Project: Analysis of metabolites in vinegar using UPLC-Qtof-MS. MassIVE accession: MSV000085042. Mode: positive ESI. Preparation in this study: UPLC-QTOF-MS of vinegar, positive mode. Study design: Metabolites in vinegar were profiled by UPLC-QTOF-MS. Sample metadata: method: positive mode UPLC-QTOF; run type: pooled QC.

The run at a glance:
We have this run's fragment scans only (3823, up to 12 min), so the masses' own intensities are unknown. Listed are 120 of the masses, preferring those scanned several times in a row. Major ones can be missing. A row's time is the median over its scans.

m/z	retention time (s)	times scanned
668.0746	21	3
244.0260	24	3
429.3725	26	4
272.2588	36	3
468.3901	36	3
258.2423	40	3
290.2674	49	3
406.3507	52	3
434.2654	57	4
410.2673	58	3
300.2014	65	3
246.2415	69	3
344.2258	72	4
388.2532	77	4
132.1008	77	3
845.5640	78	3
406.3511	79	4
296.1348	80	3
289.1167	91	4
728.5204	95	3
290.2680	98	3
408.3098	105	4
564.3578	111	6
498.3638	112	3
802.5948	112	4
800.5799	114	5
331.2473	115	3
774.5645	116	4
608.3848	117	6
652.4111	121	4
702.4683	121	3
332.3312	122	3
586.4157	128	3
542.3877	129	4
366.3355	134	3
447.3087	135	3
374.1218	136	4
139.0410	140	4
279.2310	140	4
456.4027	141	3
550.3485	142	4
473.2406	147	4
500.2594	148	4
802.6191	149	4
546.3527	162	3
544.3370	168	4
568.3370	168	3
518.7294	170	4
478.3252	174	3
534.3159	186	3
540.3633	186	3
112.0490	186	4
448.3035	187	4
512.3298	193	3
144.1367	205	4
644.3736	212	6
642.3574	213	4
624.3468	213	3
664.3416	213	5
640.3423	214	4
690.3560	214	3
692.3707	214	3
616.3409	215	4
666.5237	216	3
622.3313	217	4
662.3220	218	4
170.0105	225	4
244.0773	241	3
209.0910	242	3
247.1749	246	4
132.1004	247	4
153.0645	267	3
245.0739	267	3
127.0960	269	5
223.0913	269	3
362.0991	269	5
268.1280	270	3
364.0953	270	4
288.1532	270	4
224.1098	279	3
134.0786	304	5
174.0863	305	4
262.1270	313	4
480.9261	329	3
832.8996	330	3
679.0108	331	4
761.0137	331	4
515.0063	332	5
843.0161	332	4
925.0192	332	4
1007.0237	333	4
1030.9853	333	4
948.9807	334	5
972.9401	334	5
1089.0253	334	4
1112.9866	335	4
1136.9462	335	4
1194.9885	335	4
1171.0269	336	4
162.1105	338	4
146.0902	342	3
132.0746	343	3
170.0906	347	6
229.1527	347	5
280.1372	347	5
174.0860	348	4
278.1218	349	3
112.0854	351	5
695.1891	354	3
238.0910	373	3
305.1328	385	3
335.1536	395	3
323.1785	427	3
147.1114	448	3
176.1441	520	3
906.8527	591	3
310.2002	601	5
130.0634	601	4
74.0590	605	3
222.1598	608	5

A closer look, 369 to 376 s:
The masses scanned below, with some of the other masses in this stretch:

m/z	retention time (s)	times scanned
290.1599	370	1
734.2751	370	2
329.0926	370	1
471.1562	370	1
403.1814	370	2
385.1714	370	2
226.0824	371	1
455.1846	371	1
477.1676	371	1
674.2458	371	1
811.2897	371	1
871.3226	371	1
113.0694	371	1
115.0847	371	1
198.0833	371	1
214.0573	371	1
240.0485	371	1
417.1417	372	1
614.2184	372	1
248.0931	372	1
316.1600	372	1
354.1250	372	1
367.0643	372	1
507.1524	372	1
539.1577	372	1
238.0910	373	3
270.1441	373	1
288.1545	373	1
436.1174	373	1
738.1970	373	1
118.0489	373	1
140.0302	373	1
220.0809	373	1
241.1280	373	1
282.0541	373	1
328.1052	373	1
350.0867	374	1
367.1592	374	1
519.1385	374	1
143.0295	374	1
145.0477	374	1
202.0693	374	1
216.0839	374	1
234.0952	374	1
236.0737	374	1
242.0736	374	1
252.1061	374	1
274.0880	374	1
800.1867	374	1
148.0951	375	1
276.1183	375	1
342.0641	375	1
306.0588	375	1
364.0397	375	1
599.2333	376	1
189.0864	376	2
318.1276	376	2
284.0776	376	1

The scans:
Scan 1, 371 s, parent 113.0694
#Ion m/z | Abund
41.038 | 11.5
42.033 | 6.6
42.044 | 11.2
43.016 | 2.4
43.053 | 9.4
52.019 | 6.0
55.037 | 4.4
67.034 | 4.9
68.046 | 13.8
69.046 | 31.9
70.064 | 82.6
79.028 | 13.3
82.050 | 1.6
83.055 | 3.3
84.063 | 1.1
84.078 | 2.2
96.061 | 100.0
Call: Ion formula probably C5H9N2O+. Much of the strong signal is not assigned to this ion.

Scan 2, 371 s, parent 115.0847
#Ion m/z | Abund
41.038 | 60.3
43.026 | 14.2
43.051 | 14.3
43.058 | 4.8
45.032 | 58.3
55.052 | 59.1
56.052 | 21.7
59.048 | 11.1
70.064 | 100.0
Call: Ion formula probably C5H11N2O+.
Ranked candidates for C5H10N2O [M+H]+: 0.08 1,3-diazepan-2-one, O=C1NCCCCN1; 0.03 3-aminopiperidin-2-one, NC1CCCNC1=O; 0.89 other
Peak formulas, by exact mass: 41.038 C3H5+ (C2H6N2O lost); 45.032 C2H5O+ (C3H6N2 lost); 59.048 C3H7O+ (C2H4N2 lost); 70.064 C4H8N+ (CH3NO lost)

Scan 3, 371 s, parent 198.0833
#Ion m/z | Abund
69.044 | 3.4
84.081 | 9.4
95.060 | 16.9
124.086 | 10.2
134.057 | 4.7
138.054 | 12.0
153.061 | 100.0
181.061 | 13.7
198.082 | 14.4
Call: C6H13N3NaO3+; most likely C6H13N3O3 as [M+Na]+. No structure assigned. Likely class: Carboxylic acids and derivatives.
Ranked candidates for C6H13N3O3 [M+Na]+: 0.27 Citrulline, NC(=O)NCCCC(N)C(=O)O; 0.73 other
Peak formulas, by exact mass: 84.081 C5H10N+ (CH3N2NaO3 lost); 95.060 C5H7N2+; 124.086 C6H10N3+; 153.061 C5H10N2NaO2+ (CH3NO lost); 198.082 precursor

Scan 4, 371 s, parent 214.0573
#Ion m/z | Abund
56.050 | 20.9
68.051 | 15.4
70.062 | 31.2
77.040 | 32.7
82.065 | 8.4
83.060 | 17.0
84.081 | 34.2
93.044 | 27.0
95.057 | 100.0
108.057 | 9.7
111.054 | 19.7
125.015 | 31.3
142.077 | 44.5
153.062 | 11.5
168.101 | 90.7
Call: Elutes with scan 3, and the two masses fit one molecule, C6H13N3O3, as [M+Na]+ there and [M+K]+ here. From this scan alone: Fragments with one fitting formula: 56.050 C3H6N+.

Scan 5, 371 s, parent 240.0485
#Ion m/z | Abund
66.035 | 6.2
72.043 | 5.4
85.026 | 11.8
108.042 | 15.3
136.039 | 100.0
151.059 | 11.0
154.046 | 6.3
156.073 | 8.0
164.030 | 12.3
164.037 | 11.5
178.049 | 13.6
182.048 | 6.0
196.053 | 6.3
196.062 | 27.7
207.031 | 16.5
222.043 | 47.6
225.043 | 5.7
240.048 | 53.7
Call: C10H10NO6+; most likely C10H9NO6 as [M+H]+. No structure assigned.
Peak formulas, by exact mass: 72.043 C3H6NO+ (C7H4O5 lost); 85.026 C4H5O2+ (C6H5NO4 lost); 136.039 C7H6NO2+ (C3H4O4 lost); 178.049 C9H8NO3+ (CH2O3 lost); 196.062 C9H10NO4+ (CO2 lost); 240.048 precursor

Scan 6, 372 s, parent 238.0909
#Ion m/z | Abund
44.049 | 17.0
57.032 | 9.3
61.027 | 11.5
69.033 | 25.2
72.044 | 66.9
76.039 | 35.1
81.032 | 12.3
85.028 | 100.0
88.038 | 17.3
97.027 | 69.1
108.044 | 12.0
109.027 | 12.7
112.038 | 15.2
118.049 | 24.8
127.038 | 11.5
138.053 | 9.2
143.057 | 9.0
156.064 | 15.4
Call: C8H16NO7+; most likely C8H15NO7 as [M+H]+. No structure assigned.
Ranked candidates for C8H15NO7 [M+H]+: 0.18 O=C(O)CNC1OC(CO)C(O)C(O)C1O; 0.04 O=C(O)CNC(CO)C(=O)C(O)C(O)CO (in silico); 0.04 N-(1-deoxy-fructopyranos-1-yl)glycine betaine, O=C(O)CNCC1(O)OCC(O)C(O)C1O; 0.74 other
Peak formulas, by exact mass: 44.049 C2H6N+ (C6H10O7 lost); 57.032 C3H5O+ (C5H11NO6 lost); 61.027 C2H5O2+ (C6H11NO5 lost); 69.033 C4H5O+ (C4H11NO6 lost); 72.044 C3H6NO+ (C5H10O6 lost); 76.039 C2H6NO2+ (C6H10O5 lost); 81.032 C5H5O+; 85.028 C4H5O2+ (C4H11NO5 lost); 88.038 C3H6NO2+ (C5H10O5 lost); 97.027 C5H5O2+; 108.044 C6H6NO+; 109.027 C6H5O2+; 112.038 C5H6NO2+; 118.049 C4H8NO3+ (C4H8O4 lost); 127.038 C6H7O3+; 138.053 C7H8NO2+; 156.064 C7H10NO3+

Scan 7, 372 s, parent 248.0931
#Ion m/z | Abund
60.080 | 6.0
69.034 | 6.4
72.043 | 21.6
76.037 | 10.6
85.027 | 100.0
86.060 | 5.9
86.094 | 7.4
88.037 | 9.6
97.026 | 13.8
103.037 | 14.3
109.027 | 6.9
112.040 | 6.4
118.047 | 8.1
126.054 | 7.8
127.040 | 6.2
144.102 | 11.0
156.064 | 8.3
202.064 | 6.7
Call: Formula candidates: C10H18NO4S+, score 0.53. If right, neutral C10H17NO4S, [M+H]+. If C10H18NO4S+: fragments: 156.064 C7H10NO3+, 144.102 C7H14NO2+, 127.040 C6H7O3+, 126.054 C6H8NO2+, 112.040 C5H6NO2+, 109.027 C6H5O2+, 103.037 C4H7O3+, 97.026 C5H5O2+, 88.037 C3H6NO2+, 86.094 C5H12N+, 86.060 C4H8NO+, 85.027 C4H5O2+, 72.043 C3H6NO+, 69.034 C4H5O+, 60.080 C3H10N+.

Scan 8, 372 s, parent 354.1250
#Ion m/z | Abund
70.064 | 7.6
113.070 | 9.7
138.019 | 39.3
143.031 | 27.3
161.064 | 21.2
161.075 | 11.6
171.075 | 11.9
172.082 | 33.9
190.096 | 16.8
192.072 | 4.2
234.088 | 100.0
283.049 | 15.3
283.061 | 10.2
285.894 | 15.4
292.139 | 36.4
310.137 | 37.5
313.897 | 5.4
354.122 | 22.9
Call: Precursor loses CO2 to 310.137. Fragments with one fitting formula: 70.064 C4H8N+.

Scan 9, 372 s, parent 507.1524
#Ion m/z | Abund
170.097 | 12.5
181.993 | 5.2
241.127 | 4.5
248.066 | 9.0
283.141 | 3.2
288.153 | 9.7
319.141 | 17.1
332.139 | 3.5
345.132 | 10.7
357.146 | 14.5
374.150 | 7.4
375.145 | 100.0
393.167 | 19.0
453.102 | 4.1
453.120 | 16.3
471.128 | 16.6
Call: Precursor loses 2 H2O to 471.128, 3 H2O to 453.120.

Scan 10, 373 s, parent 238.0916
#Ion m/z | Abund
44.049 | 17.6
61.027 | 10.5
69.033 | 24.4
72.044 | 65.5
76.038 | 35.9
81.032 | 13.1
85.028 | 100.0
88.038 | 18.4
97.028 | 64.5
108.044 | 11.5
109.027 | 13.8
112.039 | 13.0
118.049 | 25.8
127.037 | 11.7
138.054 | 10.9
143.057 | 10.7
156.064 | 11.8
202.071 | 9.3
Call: C8H16NO7+; most likely C8H15NO7 as [M+H]+. No structure assigned.
Ranked candidates for C8H15NO7 [M+H]+: 0.18 O=C(O)CNC1OC(CO)C(O)C(O)C1O; 0.04 O=C(O)CNC(CO)C(=O)C(O)C(O)CO (in silico); 0.04 N-(1-deoxy-fructopyranos-1-yl)glycine betaine, O=C(O)CNCC1(O)OCC(O)C(O)C1O; 0.74 other
Peak formulas, by exact mass: 44.049 C2H6N+ (C6H10O7 lost); 61.027 C2H5O2+ (C6H11NO5 lost); 69.033 C4H5O+ (C4H11NO6 lost); 72.044 C3H6NO+ (C5H10O6 lost); 76.038 C2H6NO2+ (C6H10O5 lost); 81.032 C5H5O+; 85.028 C4H5O2+ (C4H11NO5 lost); 88.038 C3H6NO2+ (C5H10O5 lost); 97.028 C5H5O2+; 108.044 C6H6NO+; 109.027 C6H5O2+; 112.039 C5H6NO2+; 118.049 C4H8NO3+ (C4H8O4 lost); 127.037 C6H7O3+; 138.054 C7H8NO2+; 156.064 C7H10NO3+; 202.071 C8H12NO5+ (2 H2O lost)

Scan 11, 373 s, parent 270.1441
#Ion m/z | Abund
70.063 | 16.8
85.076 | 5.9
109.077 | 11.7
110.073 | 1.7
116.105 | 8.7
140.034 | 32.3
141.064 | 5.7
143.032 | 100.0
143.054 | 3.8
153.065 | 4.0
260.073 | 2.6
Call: Formula candidates: C12H20N3O4+, score 0.32. Fragments with one fitting formula: 109.077 C6H9N2+, 85.076 C4H9N2+.

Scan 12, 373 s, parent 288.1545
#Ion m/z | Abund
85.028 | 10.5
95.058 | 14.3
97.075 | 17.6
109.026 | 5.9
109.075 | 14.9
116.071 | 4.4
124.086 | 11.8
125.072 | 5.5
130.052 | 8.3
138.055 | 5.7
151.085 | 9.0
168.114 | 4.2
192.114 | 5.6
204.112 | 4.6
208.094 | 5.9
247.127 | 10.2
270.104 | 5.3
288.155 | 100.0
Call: Formula candidates: C12H22N3O5+, score 0.15. Fragments with one fitting formula: 116.071 C5H10NO2+, 85.028 C4H5O2+.

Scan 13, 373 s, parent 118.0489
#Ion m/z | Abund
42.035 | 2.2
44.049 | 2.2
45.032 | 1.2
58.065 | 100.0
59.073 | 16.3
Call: C4H8NO3+; most likely C4H7NO3 as [M+H]+. No structure assigned.

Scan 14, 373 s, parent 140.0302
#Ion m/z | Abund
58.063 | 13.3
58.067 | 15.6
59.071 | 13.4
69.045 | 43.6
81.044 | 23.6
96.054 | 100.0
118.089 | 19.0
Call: Comes out with scan 13, and the two masses fit one molecule, C4H7NO3, as [M+H]+ there and [M+Na]+ here. That would make the ion C4H7NNaO3+.

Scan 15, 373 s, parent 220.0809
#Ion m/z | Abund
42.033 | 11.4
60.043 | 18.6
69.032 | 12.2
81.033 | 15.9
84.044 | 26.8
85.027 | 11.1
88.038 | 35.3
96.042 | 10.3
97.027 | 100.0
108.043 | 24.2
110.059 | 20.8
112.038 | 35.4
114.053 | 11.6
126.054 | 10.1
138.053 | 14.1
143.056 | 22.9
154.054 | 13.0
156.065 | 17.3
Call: Elutes with scan 6, and the two masses fit one molecule, C8H15NO7, as [M+H]+ there and [M+H-H2O]+ here. That would make the ion C8H14NO6+.
Peak formulas, by exact mass: 42.033 C2H4N+ (C6H10O6 lost); 60.043 C2H6NO+ (C6H8O5 lost); 69.032 C4H5O+ (C4H9NO5 lost); 81.033 C5H5O+ (C3H9NO5 lost); 84.044 C4H6NO+ (C4H8O5 lost); 85.027 C4H5O2+ (C4H9NO4 lost); 88.038 C3H6NO2+ (C5H8O4 lost); 96.042 C5H6NO+ (C3H8O5 lost); 97.027 C5H5O2+ (C3H9NO4 lost); 108.043 C6H6NO+; 110.059 C6H8NO+ (C2H6O5 lost); 112.038 C5H6NO2+ (C3H8O4 lost); 114.053 C5H8NO2+ (C3H6O4 lost); 126.054 C6H8NO2+ (C2H6O4 lost); 138.053 C7H8NO2+; 156.065 C7H10NO3+ (CH2O2 + H2O lost)

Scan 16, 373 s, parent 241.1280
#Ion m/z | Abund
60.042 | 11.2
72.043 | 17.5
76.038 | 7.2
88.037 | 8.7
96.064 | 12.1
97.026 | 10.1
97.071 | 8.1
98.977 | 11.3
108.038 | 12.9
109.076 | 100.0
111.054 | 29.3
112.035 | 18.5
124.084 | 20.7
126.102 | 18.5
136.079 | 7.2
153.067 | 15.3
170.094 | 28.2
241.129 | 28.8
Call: Tentative: Anserine (C10H16N4O3, [M+H]+), Cn1cncc1CC(N=C(O)CCN)C(=O)O, or a close isomer. Belongs to Organic acids and derivatives / Peptidomimetics.
Peak formulas, by exact mass: 72.043 C3H6NO+ (C7H11N3O2 lost); 109.076 C6H9N2+ (C4H8N2O3 lost); 111.054 C5H7N2O+ (C5H10N2O2 lost); 124.084 C6H10N3+ (C4H7NO3 lost); 126.102 C6H12N3+ (C4H5NO3 lost); 241.129 precursor

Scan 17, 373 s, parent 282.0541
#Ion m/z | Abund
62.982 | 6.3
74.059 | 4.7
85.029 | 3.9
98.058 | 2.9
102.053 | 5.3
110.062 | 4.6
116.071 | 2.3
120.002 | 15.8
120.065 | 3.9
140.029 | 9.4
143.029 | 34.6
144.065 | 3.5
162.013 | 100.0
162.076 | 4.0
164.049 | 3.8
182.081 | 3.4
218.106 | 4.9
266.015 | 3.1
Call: Appears at about the same time as scan 6, and together they fit one molecule, C8H15NO7, as [M+H]+ there and [M+2Na-H]+ here. Without that clue: Precursor loses C6H10O5 to 120.002. Fragments with one fitting formula: 102.053 C4H8NO2+.

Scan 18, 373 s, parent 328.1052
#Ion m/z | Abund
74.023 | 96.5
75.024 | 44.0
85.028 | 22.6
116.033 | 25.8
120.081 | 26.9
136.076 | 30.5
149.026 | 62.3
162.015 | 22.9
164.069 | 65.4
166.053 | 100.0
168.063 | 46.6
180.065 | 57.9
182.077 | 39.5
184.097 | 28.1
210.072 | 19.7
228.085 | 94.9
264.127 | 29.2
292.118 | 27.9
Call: Precursor loses C6H10O5 to 166.053. Fragments with one fitting formula: 116.033 C4H6NO3+, 74.023 C2H4NO2+.

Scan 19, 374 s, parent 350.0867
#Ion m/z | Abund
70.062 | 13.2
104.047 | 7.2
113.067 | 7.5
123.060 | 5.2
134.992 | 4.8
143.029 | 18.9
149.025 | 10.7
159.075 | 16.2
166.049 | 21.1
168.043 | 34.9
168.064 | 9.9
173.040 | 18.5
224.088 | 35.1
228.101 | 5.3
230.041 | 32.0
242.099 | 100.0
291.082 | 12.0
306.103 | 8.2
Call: No annotation.

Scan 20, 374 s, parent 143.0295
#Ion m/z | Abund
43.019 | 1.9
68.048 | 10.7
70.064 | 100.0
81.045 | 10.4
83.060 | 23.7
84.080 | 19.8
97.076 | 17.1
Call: Fragments with one fitting formula: 81.045 C4H5N2+.

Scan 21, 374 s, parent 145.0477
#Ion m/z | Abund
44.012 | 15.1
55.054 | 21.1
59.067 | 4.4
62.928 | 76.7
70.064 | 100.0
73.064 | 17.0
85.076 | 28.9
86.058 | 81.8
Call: Fragments with one fitting formula: 55.054 C4H7+.

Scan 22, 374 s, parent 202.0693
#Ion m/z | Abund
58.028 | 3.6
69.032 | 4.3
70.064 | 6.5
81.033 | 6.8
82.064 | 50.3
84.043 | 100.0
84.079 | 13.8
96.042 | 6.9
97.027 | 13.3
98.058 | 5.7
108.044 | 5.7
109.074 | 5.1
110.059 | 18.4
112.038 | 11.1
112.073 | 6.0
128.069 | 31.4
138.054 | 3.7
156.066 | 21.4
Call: Comes out with scan 6, and the two masses fit one molecule, C8H15NO7, as [M+H]+ there and [M+H-2H2O]+ here. That would make the ion C8H12NO5+.
Ranked candidates for C8H11NO5 [M+H]+: 0.07 1-(1-carboxyethyl)-5-oxopyrrolidine-2-carboxylic acid, CC(C(=O)O)N1C(=O)CCC1C(=O)O; 0.07 1-(1-carboxyethyl)-5-oxopyrrolidine-3-carboxylic acid, CC(C(=O)O)N1CC(C(=O)O)CC1=O; 0.86 other
Peak formulas, by exact mass: 69.032 C4H5O+ (C4H7NO4 lost); 70.064 C4H8N+ (C4H4O5 lost); 81.033 C5H5O+ (C3H7NO4 lost); 82.064 C5H8N+ (C3H4O5 lost); 84.043 C4H6NO+ (C4H6O4 lost); 84.079 C5H10N+ (C3H2O5 lost); 96.042 C5H6NO+ (C3H6O4 lost); 97.027 C5H5O2+ (C3H7NO3 lost); 98.058 C5H8NO+ (C3H4O4 lost); 108.044 C6H6NO+ (C2H6O4 lost); 110.059 C6H8NO+ (C2H4O4 lost); 112.038 C5H6NO2+ (C3H6O3 lost); 112.073 C6H10NO+ (C2H2O4 lost); 128.069 C6H10NO2+ (C2H2O3 lost); 156.066 C7H10NO3+ (CH2O2 lost)

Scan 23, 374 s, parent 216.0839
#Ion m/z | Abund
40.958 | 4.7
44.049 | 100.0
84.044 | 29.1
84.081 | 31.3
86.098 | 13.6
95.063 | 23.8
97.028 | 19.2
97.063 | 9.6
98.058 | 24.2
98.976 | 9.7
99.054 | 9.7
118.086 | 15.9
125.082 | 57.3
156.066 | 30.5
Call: Formula candidates: C9H14NO5+, score 0.44. Precursor loses C5H8O4 to 84.044. Fragments with one fitting formula: 118.086 C5H12NO2+, 86.098 C5H12N+, 84.081 C5H10N+, 44.049 C2H6N+. Possible markers: 84.081 (lysine or pipecolate immonium).

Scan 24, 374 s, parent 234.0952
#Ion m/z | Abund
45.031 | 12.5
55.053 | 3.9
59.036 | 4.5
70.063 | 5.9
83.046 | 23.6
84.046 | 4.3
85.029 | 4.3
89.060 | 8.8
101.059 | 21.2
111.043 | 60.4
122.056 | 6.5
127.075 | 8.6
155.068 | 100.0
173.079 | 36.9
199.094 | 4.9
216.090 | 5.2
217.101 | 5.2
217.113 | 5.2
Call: Ion formula probably C9H16NO6+.
Peak formulas, by exact mass: 70.063 C4H8N+ (C5H8O6 lost); 85.029 C4H5O2+ (C5H11NO4 lost); 89.060 C4H9O2+ (C5H7NO4 lost); 101.059 C5H9O2+ (C4H7NO4 lost); 111.043 C6H7O2+ (C3H9NO4 lost); 127.075 C7H11O2+ (C2H5NO4 lost); 155.068 C8H11O3+ (CH5NO3 lost); 173.079 C8H13O4+ (CH3NO2 lost)

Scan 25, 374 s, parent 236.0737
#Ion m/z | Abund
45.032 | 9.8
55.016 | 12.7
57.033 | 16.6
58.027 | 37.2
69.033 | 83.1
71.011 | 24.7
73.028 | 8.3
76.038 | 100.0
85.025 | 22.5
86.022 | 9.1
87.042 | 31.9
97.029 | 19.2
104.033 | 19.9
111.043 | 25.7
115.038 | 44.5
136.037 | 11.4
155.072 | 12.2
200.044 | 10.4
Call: Formula candidates: C8H14NO7+, score 0.68. If right, neutral C8H13NO7, [M+H]+. If C8H14NO7+: peaks explained: 136.037 C7H6NO2+, 115.038 C5H7O3+, 111.043 C6H7O2+, 104.033 C3H6NO3+, 97.029 C5H5O2+, 87.042 C4H7O2+, 86.022 C3H4NO2+, 76.038 C2H6NO2+, 73.028 C3H5O2+, 71.011 C3H3O2+, 69.033 C4H5O+, 58.027 C2H4NO+, 57.033 C3H5O+, 55.016 C3H3O+, 45.032 C2H5O+. Precursor loses C5H8O4 to 104.033.

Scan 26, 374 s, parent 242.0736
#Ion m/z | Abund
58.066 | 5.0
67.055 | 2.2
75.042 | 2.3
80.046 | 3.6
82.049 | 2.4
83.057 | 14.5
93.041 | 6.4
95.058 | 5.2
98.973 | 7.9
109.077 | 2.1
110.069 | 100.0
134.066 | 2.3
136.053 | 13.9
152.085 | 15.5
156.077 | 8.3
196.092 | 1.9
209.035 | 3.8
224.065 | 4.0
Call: C9H12N3O5+; most likely C9H11N3O5 as [M+H]+. No structure assigned. Likely class: Carboxylic acids and derivatives.
Ranked candidates for C9H11N3O5 [M+H]+: 0.22 O=C(O)CC(=O)NC(Cc1cnc[nH]1)C(=O)O (in silico); 0.78 other
Peak formulas, by exact mass: 58.066 C3H8N+ (C6H4N2O5 lost); 95.058 C5H7N2+ (C4H5NO5 lost); 110.069 C5H8N3+ (C4H4O5 lost)

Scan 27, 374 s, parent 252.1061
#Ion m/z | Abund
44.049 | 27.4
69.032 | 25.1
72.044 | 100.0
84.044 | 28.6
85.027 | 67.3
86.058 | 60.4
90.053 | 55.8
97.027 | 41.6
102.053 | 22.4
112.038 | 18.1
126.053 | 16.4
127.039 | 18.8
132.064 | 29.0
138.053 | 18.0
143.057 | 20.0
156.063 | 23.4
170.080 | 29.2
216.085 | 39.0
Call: C9H18NO7+; most likely C9H17NO7 as [M+H]+. No structure assigned.
Peak formulas, by exact mass: 44.049 C2H6N+; 69.032 C4H5O+ (C5H13NO6 lost); 72.044 C3H6NO+ (C6H12O6 lost); 84.044 C4H6NO+ (C5H12O6 lost); 85.027 C4H5O2+ (C5H13NO5 lost); 86.058 C4H8NO+ (C5H10O6 lost); 90.053 C3H8NO2+ (C6H10O5 lost); 97.027 C5H5O2+; 102.053 C4H8NO2+ (C5H10O5 lost); 112.038 C5H6NO2+; 126.053 C6H8NO2+; 127.039 C6H7O3+; 132.064 C5H10NO3+ (C4H8O4 lost); 138.053 C7H8NO2+; 156.063 C7H10NO3+; 170.080 C8H12NO3+; 216.085 C9H14NO5+ (2 H2O lost)

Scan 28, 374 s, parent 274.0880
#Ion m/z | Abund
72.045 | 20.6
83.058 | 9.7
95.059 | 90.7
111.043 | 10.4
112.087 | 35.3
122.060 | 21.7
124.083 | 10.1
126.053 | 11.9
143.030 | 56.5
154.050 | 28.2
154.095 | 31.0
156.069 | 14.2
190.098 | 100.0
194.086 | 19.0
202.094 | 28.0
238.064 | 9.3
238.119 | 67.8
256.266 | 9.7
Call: Appears at about the same time as scan 27, and the two masses fit one molecule, C9H17NO7, as [M+H]+ there and [M+Na]+ here. That would make the ion C9H17NNaO7+.

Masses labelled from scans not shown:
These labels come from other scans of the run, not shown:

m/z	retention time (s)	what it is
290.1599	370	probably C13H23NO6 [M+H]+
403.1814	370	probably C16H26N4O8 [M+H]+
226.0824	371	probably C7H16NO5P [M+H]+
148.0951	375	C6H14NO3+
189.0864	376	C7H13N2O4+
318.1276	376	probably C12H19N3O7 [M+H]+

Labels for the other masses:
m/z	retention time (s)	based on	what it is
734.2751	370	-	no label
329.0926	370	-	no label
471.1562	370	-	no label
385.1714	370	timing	probably [M+H-H2O]+ of the molecule that gives 403.1814 (C16H26N4O8)
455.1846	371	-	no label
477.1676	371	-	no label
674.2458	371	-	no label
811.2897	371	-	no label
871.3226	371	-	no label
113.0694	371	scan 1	tentatively C5H9N2O+ (the spectrum may be mixed)
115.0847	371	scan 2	tentatively C5H11N2O+
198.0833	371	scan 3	probably C6H13N3O3 [M+Na]+
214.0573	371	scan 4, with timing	probably [M+K]+ of the molecule that gives 198.0833 (C6H13N3O3)
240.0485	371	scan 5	probably C10H9NO6 [M+H]+
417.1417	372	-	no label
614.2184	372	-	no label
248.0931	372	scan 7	no label
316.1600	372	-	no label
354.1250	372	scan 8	no label
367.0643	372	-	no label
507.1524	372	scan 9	no label
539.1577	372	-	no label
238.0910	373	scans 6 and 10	probably C8H15NO7 [M+H]+
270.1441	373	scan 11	no label
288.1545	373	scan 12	no label
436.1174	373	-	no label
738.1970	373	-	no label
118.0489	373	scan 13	probably C4H7NO3 [M+H]+
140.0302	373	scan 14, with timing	probably [M+Na]+ of the molecule that gives 118.0489 (C4H7NO3)
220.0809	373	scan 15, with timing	probably [M+H-H2O]+ of the molecule that gives 238.0910 (C8H15NO7)
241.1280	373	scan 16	tentatively Anserine or an isomer, C10H16N4O3 [M+H]+
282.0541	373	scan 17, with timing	probably [M+2Na-H]+ of the molecule that gives 238.0910 (C8H15NO7)
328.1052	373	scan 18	no label
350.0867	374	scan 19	no label
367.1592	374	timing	probably [M+H-2H2O]+ of the molecule that gives 403.1814 (C16H26N4O8)
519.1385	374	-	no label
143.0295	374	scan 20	no label
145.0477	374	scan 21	no label
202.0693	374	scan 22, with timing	probably [M+H-2H2O]+ of the molecule that gives 238.0910 (C8H15NO7)
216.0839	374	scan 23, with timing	probably [M+H-2H2O]+ of the molecule that gives 252.1061 (C9H17NO7)
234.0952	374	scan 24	tentatively C9H16NO6+
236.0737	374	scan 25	no label
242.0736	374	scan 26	probably C9H11N3O5 [M+H]+
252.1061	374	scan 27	probably C9H17NO7 [M+H]+
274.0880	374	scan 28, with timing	probably [M+Na]+ of the molecule that gives 252.1061 (C9H17NO7)
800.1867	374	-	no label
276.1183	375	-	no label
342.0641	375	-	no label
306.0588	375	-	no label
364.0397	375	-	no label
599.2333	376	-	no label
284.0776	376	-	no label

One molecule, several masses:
- At 370 s, 3 masses probably come from one molecule, C16H26N4O8: 403.1814 [M+H]+, 385.1714 [M+H-H2O]+ and 367.1592 [M+H-2H2O]+.
- At 371 s, 2 masses probably come from one molecule, C6H13N3O3: 198.0833 [M+Na]+ and 214.0573 [M+K]+.
- At 373 s, 4 masses probably come from one molecule, C8H15NO7: 238.0910 [M+H]+, 220.0809 [M+H-H2O]+, 202.0693 [M+H-2H2O]+ and 282.0541 [M+2Na-H]+.
- At 373 s, 2 masses probably come from one molecule, C4H7NO3: 118.0489 [M+H]+ and 140.0302 [M+Na]+.
- At 374 s, 3 masses probably come from one molecule, C9H17NO7: 252.1061 [M+H]+, 274.0880 [M+Na]+ and 216.0839 [M+H-2H2O]+.